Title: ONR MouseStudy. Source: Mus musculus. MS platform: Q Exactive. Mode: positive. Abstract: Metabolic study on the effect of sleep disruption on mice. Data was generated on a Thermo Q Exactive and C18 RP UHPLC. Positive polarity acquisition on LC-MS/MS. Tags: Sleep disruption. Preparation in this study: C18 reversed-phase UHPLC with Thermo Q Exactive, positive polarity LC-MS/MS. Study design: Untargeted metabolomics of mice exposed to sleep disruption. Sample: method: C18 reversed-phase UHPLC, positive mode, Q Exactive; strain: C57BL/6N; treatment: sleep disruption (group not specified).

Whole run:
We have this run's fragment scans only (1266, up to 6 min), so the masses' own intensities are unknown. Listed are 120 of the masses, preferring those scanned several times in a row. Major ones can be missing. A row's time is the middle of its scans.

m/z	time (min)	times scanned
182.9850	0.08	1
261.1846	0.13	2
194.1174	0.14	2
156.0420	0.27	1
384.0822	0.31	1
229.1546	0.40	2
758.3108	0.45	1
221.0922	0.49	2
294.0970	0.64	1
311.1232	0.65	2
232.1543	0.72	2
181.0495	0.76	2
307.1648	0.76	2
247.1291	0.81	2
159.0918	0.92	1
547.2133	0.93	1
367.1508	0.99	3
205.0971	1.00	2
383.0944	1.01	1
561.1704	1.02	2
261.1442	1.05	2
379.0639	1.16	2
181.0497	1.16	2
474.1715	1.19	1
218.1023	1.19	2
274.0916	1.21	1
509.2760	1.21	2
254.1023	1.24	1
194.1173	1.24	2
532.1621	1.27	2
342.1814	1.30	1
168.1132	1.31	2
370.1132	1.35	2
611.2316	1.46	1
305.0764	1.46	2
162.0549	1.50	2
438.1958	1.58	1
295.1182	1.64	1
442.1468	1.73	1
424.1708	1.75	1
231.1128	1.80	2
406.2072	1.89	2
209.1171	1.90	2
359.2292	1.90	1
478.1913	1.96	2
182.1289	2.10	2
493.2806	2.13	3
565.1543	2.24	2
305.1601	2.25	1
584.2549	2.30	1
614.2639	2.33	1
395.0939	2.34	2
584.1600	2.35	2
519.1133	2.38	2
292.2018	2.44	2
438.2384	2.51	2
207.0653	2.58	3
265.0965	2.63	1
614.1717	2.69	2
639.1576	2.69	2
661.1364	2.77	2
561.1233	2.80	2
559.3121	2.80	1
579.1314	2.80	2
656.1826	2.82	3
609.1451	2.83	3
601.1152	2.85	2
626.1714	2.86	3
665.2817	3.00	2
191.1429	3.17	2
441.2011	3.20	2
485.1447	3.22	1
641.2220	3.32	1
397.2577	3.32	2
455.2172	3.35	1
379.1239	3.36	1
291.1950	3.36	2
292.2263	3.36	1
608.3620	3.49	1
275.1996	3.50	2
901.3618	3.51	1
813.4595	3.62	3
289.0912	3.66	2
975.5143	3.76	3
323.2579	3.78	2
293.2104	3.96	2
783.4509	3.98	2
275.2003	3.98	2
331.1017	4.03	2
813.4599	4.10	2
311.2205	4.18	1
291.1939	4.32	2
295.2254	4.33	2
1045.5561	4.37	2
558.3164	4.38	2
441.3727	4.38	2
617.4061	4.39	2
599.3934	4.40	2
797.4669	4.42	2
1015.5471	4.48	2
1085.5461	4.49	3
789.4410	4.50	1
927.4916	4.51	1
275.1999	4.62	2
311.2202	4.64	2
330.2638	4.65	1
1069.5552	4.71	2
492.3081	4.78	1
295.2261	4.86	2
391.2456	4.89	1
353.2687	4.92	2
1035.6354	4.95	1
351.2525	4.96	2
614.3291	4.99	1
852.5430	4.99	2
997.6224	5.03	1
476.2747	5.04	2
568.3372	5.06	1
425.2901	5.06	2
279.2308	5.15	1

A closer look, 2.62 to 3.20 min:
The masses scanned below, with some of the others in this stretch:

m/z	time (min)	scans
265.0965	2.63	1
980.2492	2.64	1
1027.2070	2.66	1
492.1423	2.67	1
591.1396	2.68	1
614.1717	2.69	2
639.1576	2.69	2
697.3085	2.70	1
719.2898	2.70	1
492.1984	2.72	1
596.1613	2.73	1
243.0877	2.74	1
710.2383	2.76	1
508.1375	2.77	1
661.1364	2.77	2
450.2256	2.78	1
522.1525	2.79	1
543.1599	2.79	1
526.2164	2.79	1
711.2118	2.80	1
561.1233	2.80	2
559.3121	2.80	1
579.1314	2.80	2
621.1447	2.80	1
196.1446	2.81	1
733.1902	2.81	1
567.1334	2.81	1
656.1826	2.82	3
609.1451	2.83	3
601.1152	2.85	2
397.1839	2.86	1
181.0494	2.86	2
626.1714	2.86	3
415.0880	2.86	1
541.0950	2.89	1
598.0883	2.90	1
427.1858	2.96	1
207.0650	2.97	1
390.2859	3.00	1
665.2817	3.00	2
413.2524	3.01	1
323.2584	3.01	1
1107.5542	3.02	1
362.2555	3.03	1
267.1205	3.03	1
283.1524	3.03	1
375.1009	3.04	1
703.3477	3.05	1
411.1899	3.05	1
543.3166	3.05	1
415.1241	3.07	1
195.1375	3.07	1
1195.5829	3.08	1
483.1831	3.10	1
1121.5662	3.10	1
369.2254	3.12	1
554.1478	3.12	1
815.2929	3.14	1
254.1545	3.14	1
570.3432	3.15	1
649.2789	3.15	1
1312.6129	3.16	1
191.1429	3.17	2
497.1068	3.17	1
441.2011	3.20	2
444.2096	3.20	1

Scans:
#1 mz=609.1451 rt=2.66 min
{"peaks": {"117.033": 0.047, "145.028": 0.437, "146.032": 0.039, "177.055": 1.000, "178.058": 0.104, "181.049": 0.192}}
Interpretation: Ion formula probably C27H29O16+.
Peak formulas, by exact mass: 181.049 C9H9O4+; 177.055 C10H9O3+; 145.028 C9H5O2+; 117.033 C8H5O+

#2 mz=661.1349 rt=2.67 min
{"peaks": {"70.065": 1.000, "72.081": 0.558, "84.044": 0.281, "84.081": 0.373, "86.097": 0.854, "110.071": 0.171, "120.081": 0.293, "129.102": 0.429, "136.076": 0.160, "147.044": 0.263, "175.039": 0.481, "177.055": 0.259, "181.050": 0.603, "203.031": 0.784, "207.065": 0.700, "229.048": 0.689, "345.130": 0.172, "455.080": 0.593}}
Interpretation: Fragments with one fitting formula: 120.081 C8H10N+, 86.097 C5H12N+, 84.081 C5H10N+, 84.044 C4H6NO+, 72.081 C4H10N+, 70.065 C4H8N+. Often a marker: 120.081 (phenylalanine immonium), 86.097 (leucine or isoleucine immonium), 84.081 (lysine or pipecolate immonium); isomers are possible.

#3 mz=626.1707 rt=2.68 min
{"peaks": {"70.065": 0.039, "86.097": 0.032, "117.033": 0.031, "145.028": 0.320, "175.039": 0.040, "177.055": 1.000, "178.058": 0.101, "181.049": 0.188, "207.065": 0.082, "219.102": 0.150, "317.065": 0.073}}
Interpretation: Ion C27H32NO16+, likely [M+NH4]+ of C27H28O16; structure open.
Peak formulas, by exact mass: 317.065 C16H13O7+; 219.102 C13H15O3+; 207.065 C11H11O4+; 181.049 C9H9O4+; 177.055 C10H9O3+; 175.039 C10H7O3+; 145.028 C9H5O2+

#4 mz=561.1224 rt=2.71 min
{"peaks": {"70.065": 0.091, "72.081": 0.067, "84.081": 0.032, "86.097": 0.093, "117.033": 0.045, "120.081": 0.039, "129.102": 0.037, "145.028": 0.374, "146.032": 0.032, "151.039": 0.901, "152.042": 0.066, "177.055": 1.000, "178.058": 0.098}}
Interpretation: Ion formula probably C26H25O14+.
Peak formulas, by exact mass: 177.055 C10H9O3+; 151.039 C8H7O3+; 145.028 C9H5O2+; 117.033 C8H5O+

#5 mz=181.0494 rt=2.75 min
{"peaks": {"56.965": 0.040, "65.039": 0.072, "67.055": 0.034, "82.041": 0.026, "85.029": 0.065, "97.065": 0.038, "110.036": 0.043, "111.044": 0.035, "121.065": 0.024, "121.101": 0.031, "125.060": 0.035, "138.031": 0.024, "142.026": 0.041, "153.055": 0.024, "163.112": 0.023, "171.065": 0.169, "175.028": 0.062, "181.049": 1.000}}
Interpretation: Tentatively Syringic acid, COc1cc(C(=O)O)cc(OC)c1O (C9H10O5, [M+H-H2O]+).
Peak formulas, by exact mass: 181.049 C9H9O4+ (precursor); 153.055 C8H9O3+ loss of CO; 142.026 C6H6O4+•; 138.031 C7H6O3+•; 125.060 C7H9O2+ loss of C2O2; 111.044 C6H7O2+ loss of C3H2O2; 110.036 C6H6O2+•; 97.065 C6H9O+ loss of C3O3; 85.029 C4H5O2+ loss of C5H4O2; 67.055 C5H7+; 65.039 C5H5+
Chance of each structure for C9H10O5 [M+H-H2O]+: Syringic acid, COc1cc(C(=O)O)cc(OC)c1O, p=55%; 3-Hydroxy-4,5-dimethoxybenzoic acid, COc1cc(C(=O)O)cc(O)c1OC, p=5%; not listed, p=40%

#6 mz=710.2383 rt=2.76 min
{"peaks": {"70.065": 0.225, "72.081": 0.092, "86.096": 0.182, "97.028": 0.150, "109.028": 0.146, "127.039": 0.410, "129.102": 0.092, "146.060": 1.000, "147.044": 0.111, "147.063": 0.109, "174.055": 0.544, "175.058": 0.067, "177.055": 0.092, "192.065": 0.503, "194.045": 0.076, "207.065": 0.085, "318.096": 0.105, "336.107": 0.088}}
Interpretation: Fragments with one fitting formula: 86.096 C5H12N+, 72.081 C4H10N+, 70.065 C4H8N+. Often a marker: 86.096 (leucine or isoleucine immonium), 70.065 (proline immonium); isomers are possible.

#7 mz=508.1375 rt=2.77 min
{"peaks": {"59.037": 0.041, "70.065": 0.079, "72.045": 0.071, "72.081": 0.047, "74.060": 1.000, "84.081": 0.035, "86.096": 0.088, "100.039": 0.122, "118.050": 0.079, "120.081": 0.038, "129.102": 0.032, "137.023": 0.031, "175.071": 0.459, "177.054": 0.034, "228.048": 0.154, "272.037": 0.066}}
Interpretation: Fragments with one fitting formula: 118.050 C4H8NO3+, 100.039 C4H6NO2+, 86.096 C5H12N+, 74.060 C3H8NO+, 72.045 C3H6NO+, 70.065 C4H8N+.

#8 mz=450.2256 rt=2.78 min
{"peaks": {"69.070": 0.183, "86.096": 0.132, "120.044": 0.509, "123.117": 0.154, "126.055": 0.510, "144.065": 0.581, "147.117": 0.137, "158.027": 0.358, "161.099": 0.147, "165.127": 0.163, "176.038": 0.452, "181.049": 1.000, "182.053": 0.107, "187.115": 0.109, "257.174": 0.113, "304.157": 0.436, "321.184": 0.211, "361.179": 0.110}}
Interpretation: Ion C19H36N3O7S+, likely [M+H]+ of C19H35N3O7S; structure open. A better scan would help confirm this.
Peak formulas, by exact mass: 361.179 C16H29N2O5S+ loss of C3H7NO2; 321.184 C14H29N2O4S+; 304.157 C14H26NO4S+; 257.174 C14H25O4+; 187.115 C10H19OS+; 181.049 C9H9O4+; 176.038 C6H10NO3S+; 165.127 C11H17O+; 161.099 C8H17OS+; 158.027 C6H8NO2S+; 147.117 C11H15+; 144.065 C6H10NO3+; 126.055 C6H8NO2+; 123.117 C9H15+; 120.044 C7H6NO+; 86.096 C5H12N+; 69.070 C5H9+

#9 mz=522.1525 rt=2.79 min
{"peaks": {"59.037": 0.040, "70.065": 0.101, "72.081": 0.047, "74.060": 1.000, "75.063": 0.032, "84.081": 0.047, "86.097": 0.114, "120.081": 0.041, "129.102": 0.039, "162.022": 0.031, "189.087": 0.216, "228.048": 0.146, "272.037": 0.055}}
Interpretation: Fragments with one fitting formula: 86.097 C5H12N+, 74.060 C3H8NO+, 70.065 C4H8N+.

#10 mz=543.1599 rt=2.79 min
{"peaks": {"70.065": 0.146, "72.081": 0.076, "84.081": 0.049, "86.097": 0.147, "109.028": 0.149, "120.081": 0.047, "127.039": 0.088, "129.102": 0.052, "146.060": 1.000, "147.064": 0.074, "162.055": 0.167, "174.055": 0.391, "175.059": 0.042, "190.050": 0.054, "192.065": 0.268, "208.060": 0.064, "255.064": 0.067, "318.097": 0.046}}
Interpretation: Fragments with one fitting formula: 86.097 C5H12N+, 72.081 C4H10N+, 70.065 C4H8N+. Formula candidates: C26H27N2O11+, score 0.09.

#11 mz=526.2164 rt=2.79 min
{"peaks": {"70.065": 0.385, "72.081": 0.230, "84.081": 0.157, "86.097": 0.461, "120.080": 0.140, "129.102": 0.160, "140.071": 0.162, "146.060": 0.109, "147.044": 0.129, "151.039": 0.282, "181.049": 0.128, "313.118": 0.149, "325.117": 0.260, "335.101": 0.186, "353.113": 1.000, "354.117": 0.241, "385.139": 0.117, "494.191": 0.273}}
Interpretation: Ion formula probably C27H32N3O8+.
Peak formulas, by exact mass: 494.191 C26H28N3O7+ loss of CH4O; 385.139 C20H21N2O6+; 353.113 C19H17N2O5+; 335.101 C19H15N2O4+; 325.117 C18H17N2O4+; 313.118 C17H17N2O4+; 181.049 C9H9O4+; 151.039 C8H7O3+; 147.044 C9H7O2+; 146.060 C9H8NO+; 140.071 C7H10NO2+; 129.102 C6H13N2O+; 120.080 C8H10N+; 86.097 C5H12N+; 84.081 C5H10N+; 72.081 C4H10N+; 70.065 C4H8N+

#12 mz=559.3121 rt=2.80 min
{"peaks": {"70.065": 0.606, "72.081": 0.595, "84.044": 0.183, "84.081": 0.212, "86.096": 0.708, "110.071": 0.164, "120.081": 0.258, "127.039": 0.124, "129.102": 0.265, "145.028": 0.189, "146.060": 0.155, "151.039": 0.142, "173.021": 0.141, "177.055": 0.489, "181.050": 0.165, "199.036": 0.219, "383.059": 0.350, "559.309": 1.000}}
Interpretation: Ion formula probably C29H43N4O7+. This ion alone may not settle the call.
Peak formulas, by exact mass: 559.309 C29H43N4O7+ (precursor); 199.036 C7H7N2O5+; 181.050 C9H9O4+; 177.055 C10H9O3+; 151.039 C8H7O3+; 146.060 C9H8NO+; 145.028 C9H5O2+; 129.102 C6H13N2O+; 127.039 C6H7O3+; 120.081 C8H10N+; 110.071 C5H8N3+; 86.096 C5H12N+; 84.081 C5H10N+; 84.044 C4H6NO+; 72.081 C4H10N+; 70.065 C4H8N+

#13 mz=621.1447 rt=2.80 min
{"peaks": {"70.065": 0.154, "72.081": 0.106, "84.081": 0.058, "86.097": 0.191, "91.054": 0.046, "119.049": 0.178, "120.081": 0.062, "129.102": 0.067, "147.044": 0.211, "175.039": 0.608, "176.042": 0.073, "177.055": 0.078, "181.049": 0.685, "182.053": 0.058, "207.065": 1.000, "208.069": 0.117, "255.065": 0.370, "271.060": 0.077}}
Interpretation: Fragments with one fitting formula: 120.081 C8H10N+, 86.097 C5H12N+, 84.081 C5H10N+, 72.081 C4H10N+, 70.065 C4H8N+. Often a marker: 86.097 (leucine or isoleucine immonium), 70.065 (proline immonium); isomers are possible.

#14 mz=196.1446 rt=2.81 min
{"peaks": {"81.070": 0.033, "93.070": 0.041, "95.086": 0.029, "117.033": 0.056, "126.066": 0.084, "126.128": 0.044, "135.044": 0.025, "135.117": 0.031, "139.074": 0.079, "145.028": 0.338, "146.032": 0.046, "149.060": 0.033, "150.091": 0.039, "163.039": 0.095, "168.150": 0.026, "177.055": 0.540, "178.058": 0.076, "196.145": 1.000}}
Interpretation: Ion formula probably C10H18N3O+. This spectrum alone may not be enough to confirm it.

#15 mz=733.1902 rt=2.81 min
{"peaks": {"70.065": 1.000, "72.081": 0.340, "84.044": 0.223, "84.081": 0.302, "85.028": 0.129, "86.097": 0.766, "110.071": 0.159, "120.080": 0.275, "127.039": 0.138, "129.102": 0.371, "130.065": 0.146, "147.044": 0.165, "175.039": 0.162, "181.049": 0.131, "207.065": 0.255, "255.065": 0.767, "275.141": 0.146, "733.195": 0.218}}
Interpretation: Fragments with one fitting formula: 130.065 C9H8N+, 120.080 C8H10N+, 86.097 C5H12N+, 85.028 C4H5O2+, 84.081 C5H10N+, 84.044 C4H6NO+, 72.081 C4H10N+, 70.065 C4H8N+. Often a marker: 120.080 (phenylalanine immonium), 86.097 (leucine or isoleucine immonium), 84.081 (lysine or pipecolate immonium); isomers are possible.

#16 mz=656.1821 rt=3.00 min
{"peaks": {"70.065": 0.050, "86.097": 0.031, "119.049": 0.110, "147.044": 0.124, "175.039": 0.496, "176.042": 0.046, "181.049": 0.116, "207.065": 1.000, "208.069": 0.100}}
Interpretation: Ion C28H34NO17+, likely [M+NH4]+ of C28H30O17; structure open. Class: Organooxygen compounds.
Peak formulas, by exact mass: 207.065 C11H11O4+; 181.049 C9H9O4+; 175.039 C10H7O3+; 147.044 C9H7O2+; 119.049 C8H7O+

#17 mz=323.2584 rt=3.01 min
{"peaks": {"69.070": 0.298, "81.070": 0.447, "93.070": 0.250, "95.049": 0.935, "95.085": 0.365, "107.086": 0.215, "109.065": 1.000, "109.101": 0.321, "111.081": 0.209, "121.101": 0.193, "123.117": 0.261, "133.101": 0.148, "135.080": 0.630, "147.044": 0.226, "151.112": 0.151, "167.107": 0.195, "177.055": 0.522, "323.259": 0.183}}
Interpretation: Composition C20H35O3+; not identified further.
Peak formulas, by exact mass: 323.259 C20H35O3+ (precursor); 167.107 C10H15O2+; 151.112 C10H15O+; 135.080 C9H11O+; 133.101 C10H13+; 123.117 C9H15+; 121.101 C9H13+; 111.081 C7H11O+; 109.101 C8H13+; 109.065 C7H9O+; 107.086 C8H11+; 95.085 C7H11+; 95.049 C6H7O+; 93.070 C7H9+; 81.070 C6H9+; 69.070 C5H9+

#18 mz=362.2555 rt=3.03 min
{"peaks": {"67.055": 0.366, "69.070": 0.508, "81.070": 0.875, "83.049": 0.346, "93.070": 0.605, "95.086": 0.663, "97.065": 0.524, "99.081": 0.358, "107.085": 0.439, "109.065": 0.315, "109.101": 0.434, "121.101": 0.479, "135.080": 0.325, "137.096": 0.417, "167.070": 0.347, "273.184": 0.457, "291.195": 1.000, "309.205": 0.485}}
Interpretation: Ion C18H36NO6+, likely [M+NH4]+ of C18H32O6; structure open.
Peak formulas, by exact mass: 309.205 C18H29O4+ loss of 2 H2O + NH3; 291.195 C18H27O3+; 273.184 C18H25O2+; 167.070 C9H11O3+; 137.096 C9H13O+; 135.080 C9H11O+; 121.101 C9H13+; 109.101 C8H13+; 109.065 C7H9O+; 107.085 C8H11+; 99.081 C6H11O+; 97.065 C6H9O+; 95.086 C7H11+; 93.070 C7H9+; 83.049 C5H7O+; 81.070 C6H9+; 69.070 C5H9+; 67.055 C5H7+
Chance of each structure for C18H32O6 [M+NH4]+: delta14-10-PhytoF, CCC(O)C=CC1OC(C(O)CCCCCCCC(=O)O)CC1O, p=13%; delta14-9-PhytoF, CCC(O)C=CC(O)C1CC(O)C(CCCCCCCC(=O)O)O1, p=9%; delta10-13-PhytoF, CCC1OC(C(O)C=CC(O)CCCCCCCC(=O)O)CC1O, p=4%; FA 18:2+4O, CCC(O)C1CC(O)C(C=CC(O)CCCCCCCC(=O)O)O1, p=4%; not listed, p=70%

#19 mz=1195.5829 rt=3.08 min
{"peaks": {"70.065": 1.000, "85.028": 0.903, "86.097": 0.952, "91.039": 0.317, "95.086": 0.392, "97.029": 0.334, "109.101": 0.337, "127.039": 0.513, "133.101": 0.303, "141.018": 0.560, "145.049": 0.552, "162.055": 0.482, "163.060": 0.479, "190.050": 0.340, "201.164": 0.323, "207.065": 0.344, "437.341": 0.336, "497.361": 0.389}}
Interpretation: Fragments with one fitting formula: 133.101 C10H13+, 127.039 C6H7O3+, 109.101 C8H13+, 95.086 C7H11+, 91.039 C3H7O3+, 86.097 C5H12N+, 85.028 C4H5O2+, 70.065 C4H8N+. Often a marker: 86.097 (leucine or isoleucine immonium), 70.065 (proline immonium); isomers are possible.

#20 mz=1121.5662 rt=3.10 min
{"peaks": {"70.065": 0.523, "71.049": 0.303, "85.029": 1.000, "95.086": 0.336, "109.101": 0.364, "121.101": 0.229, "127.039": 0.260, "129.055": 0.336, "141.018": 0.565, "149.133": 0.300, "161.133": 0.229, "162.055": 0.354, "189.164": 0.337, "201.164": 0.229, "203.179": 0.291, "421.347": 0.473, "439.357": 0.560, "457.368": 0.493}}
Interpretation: Fragments with one fitting formula: 161.133 C12H17+, 149.133 C11H17+, 121.101 C9H13+, 109.101 C8H13+, 95.086 C7H11+, 85.029 C4H5O2+, 71.049 C4H7O+, 70.065 C4H8N+. Often a marker: 70.065 (proline immonium); isomers are possible.

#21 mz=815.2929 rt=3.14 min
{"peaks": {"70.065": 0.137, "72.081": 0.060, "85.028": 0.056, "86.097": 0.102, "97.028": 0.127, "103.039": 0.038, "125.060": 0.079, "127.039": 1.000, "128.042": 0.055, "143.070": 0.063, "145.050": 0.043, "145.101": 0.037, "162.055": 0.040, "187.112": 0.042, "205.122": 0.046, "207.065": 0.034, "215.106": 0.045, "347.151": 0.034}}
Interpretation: Fragments with one fitting formula: 86.097 C5H12N+, 85.028 C4H5O2+, 72.081 C4H10N+, 70.065 C4H8N+.

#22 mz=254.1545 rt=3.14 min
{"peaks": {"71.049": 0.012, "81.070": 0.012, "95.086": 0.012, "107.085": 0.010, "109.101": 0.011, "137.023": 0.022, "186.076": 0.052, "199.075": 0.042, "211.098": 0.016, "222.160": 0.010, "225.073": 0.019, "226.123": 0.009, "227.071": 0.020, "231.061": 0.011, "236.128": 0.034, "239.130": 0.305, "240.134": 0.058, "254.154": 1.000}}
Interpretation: Ion formula probably C17H20NO+.
Peak formulas, by exact mass: 254.154 C17H20NO+ (precursor); 239.130 C16H17NO+•; 81.070 C6H9+; 71.049 C4H7O+

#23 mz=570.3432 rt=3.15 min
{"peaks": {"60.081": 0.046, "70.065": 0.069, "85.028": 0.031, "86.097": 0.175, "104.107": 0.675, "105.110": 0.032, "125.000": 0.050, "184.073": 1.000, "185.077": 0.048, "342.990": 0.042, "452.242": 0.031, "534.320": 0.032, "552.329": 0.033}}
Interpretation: A weak lead: LPC 18:1;O3, C26H52NO10P, [M+H]+.
Peak formulas, by exact mass: 184.073 C5H15NO4P+; 125.000 C2H6O4P+; 104.107 C5H14NO+; 86.097 C5H12N+; 70.065 C4H8N+; 60.081 C3H10N+

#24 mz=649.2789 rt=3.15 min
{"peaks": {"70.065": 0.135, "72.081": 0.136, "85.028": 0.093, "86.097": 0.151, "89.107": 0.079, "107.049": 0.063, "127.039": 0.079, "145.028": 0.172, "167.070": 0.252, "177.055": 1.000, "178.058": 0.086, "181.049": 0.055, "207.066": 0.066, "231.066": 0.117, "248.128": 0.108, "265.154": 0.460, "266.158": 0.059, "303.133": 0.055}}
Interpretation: Ion C35H41N2O10+, likely [M+H]+ of C35H40N2O10; structure open.
Peak formulas, by exact mass: 303.133 C16H19N2O4+; 265.154 C14H21N2O3+; 248.128 C14H18NO3+; 231.066 C13H11O4+; 207.066 C11H11O4+; 181.049 C9H9O4+; 177.055 C10H9O3+; 167.070 C9H11O3+; 145.028 C9H5O2+; 127.039 C6H7O3+; 107.049 C7H7O+; 89.107 C4H13N2+; 86.097 C5H12N+; 85.028 C4H5O2+; 72.081 C4H10N+; 70.065 C4H8N+

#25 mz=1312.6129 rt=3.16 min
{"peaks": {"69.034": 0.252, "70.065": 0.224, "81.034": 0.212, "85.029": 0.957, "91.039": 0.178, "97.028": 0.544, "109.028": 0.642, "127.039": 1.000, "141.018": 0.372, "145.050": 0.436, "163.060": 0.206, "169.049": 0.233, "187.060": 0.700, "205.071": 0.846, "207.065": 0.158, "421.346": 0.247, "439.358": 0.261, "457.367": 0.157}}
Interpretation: Ion formula probably C60H98NO30+.
Peak formulas, by exact mass: 457.367 C30H49O3+; 439.358 C30H47O2+; 421.346 C30H45O+; 207.065 C11H11O4+; 205.071 C8H13O6+; 187.060 C8H11O5+; 169.049 C8H9O4+; 163.060 C6H11O5+; 145.050 C6H9O4+; 141.018 C6H5O4+; 127.039 C6H7O3+; 109.028 C6H5O2+; 97.028 C5H5O2+; 91.039 C3H7O3+; 85.029 C4H5O2+; 81.034 C5H5O+; 69.034 C4H5O+

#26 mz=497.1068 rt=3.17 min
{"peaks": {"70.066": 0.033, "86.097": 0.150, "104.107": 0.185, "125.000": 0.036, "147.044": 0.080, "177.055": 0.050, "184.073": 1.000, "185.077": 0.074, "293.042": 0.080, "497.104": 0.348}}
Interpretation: Fragments with one fitting formula: 104.107 C5H14NO+, 86.097 C5H12N+. Often a marker: 104.107 (choline); isomers are possible. Formula candidates: C19H22N4O10P+, score 0.10.

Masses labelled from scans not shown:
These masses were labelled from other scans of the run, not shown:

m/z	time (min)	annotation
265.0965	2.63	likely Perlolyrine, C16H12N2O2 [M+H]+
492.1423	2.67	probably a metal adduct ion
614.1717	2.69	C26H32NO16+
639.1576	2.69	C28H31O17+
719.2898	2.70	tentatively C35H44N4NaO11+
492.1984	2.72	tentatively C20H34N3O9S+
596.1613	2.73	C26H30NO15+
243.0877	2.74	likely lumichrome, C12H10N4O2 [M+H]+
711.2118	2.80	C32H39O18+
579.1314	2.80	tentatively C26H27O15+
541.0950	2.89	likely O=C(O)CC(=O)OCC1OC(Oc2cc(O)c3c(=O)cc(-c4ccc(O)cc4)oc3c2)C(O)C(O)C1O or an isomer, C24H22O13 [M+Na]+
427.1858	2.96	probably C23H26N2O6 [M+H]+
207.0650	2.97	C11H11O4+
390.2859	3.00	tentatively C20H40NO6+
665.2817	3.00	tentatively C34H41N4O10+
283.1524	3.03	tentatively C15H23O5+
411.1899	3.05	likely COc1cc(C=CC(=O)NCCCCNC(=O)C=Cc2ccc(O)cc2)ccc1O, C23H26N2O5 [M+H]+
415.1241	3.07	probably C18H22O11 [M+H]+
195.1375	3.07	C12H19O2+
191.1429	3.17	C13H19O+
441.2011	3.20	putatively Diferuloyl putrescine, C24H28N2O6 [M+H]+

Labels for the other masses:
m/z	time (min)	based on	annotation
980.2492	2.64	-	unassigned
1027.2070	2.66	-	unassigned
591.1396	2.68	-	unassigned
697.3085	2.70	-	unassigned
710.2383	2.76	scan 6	unassigned
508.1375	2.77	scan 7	unassigned
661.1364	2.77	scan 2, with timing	probably [M+Na]+ of the molecule that gives 656.1826 (C28H30O17)
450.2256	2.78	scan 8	probably C19H35N3O7S [M+H]+
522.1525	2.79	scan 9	unassigned
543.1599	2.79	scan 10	unassigned
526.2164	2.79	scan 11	tentatively C27H32N3O8+
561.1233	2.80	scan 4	tentatively C26H25O14+
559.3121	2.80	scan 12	tentatively C29H43N4O7+
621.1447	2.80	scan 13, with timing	probably [M+H-H2O]+ of the molecule that gives 656.1826 (C28H30O17)
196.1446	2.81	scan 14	tentatively C10H18N3O+
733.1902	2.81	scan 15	unassigned
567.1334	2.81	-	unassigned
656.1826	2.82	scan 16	probably C28H30O17 [M+NH4]+
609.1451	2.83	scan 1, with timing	probably [M+H]+ of the molecule that gives 626.1714 (C27H28O16)
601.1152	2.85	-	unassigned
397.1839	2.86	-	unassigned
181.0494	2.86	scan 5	tentatively Syringic acid, C9H10O5 [M+H-H2O]+
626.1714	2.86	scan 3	probably C27H28O16 [M+NH4]+
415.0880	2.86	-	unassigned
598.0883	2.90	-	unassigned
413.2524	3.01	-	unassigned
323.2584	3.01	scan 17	C20H35O3+
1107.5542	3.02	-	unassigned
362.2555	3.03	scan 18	probably C18H32O6 [M+NH4]+
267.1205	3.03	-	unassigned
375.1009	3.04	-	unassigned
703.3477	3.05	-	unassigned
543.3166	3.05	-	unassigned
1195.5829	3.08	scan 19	unassigned
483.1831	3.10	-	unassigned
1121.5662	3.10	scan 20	unassigned
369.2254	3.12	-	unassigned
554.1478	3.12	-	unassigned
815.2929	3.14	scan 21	unassigned
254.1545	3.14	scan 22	tentatively C17H20NO+
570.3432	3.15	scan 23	tentatively LPC 18:1;O3, C26H52NO10P [M+H]+
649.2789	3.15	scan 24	probably C35H40N2O10 [M+H]+
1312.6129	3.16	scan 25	tentatively C60H98NO30+
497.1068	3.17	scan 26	unassigned
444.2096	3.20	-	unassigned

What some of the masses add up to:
- At 2.82 min, 3 masses probably come from one molecule, C28H30O17: 656.1826 [M+NH4]+, 661.1364 [M+Na]+ and 621.1447 [M+H-H2O]+.
- At 2.86 min, 2 masses probably come from one molecule, C27H28O16: 626.1714 [M+NH4]+ and 609.1451 [M+H]+.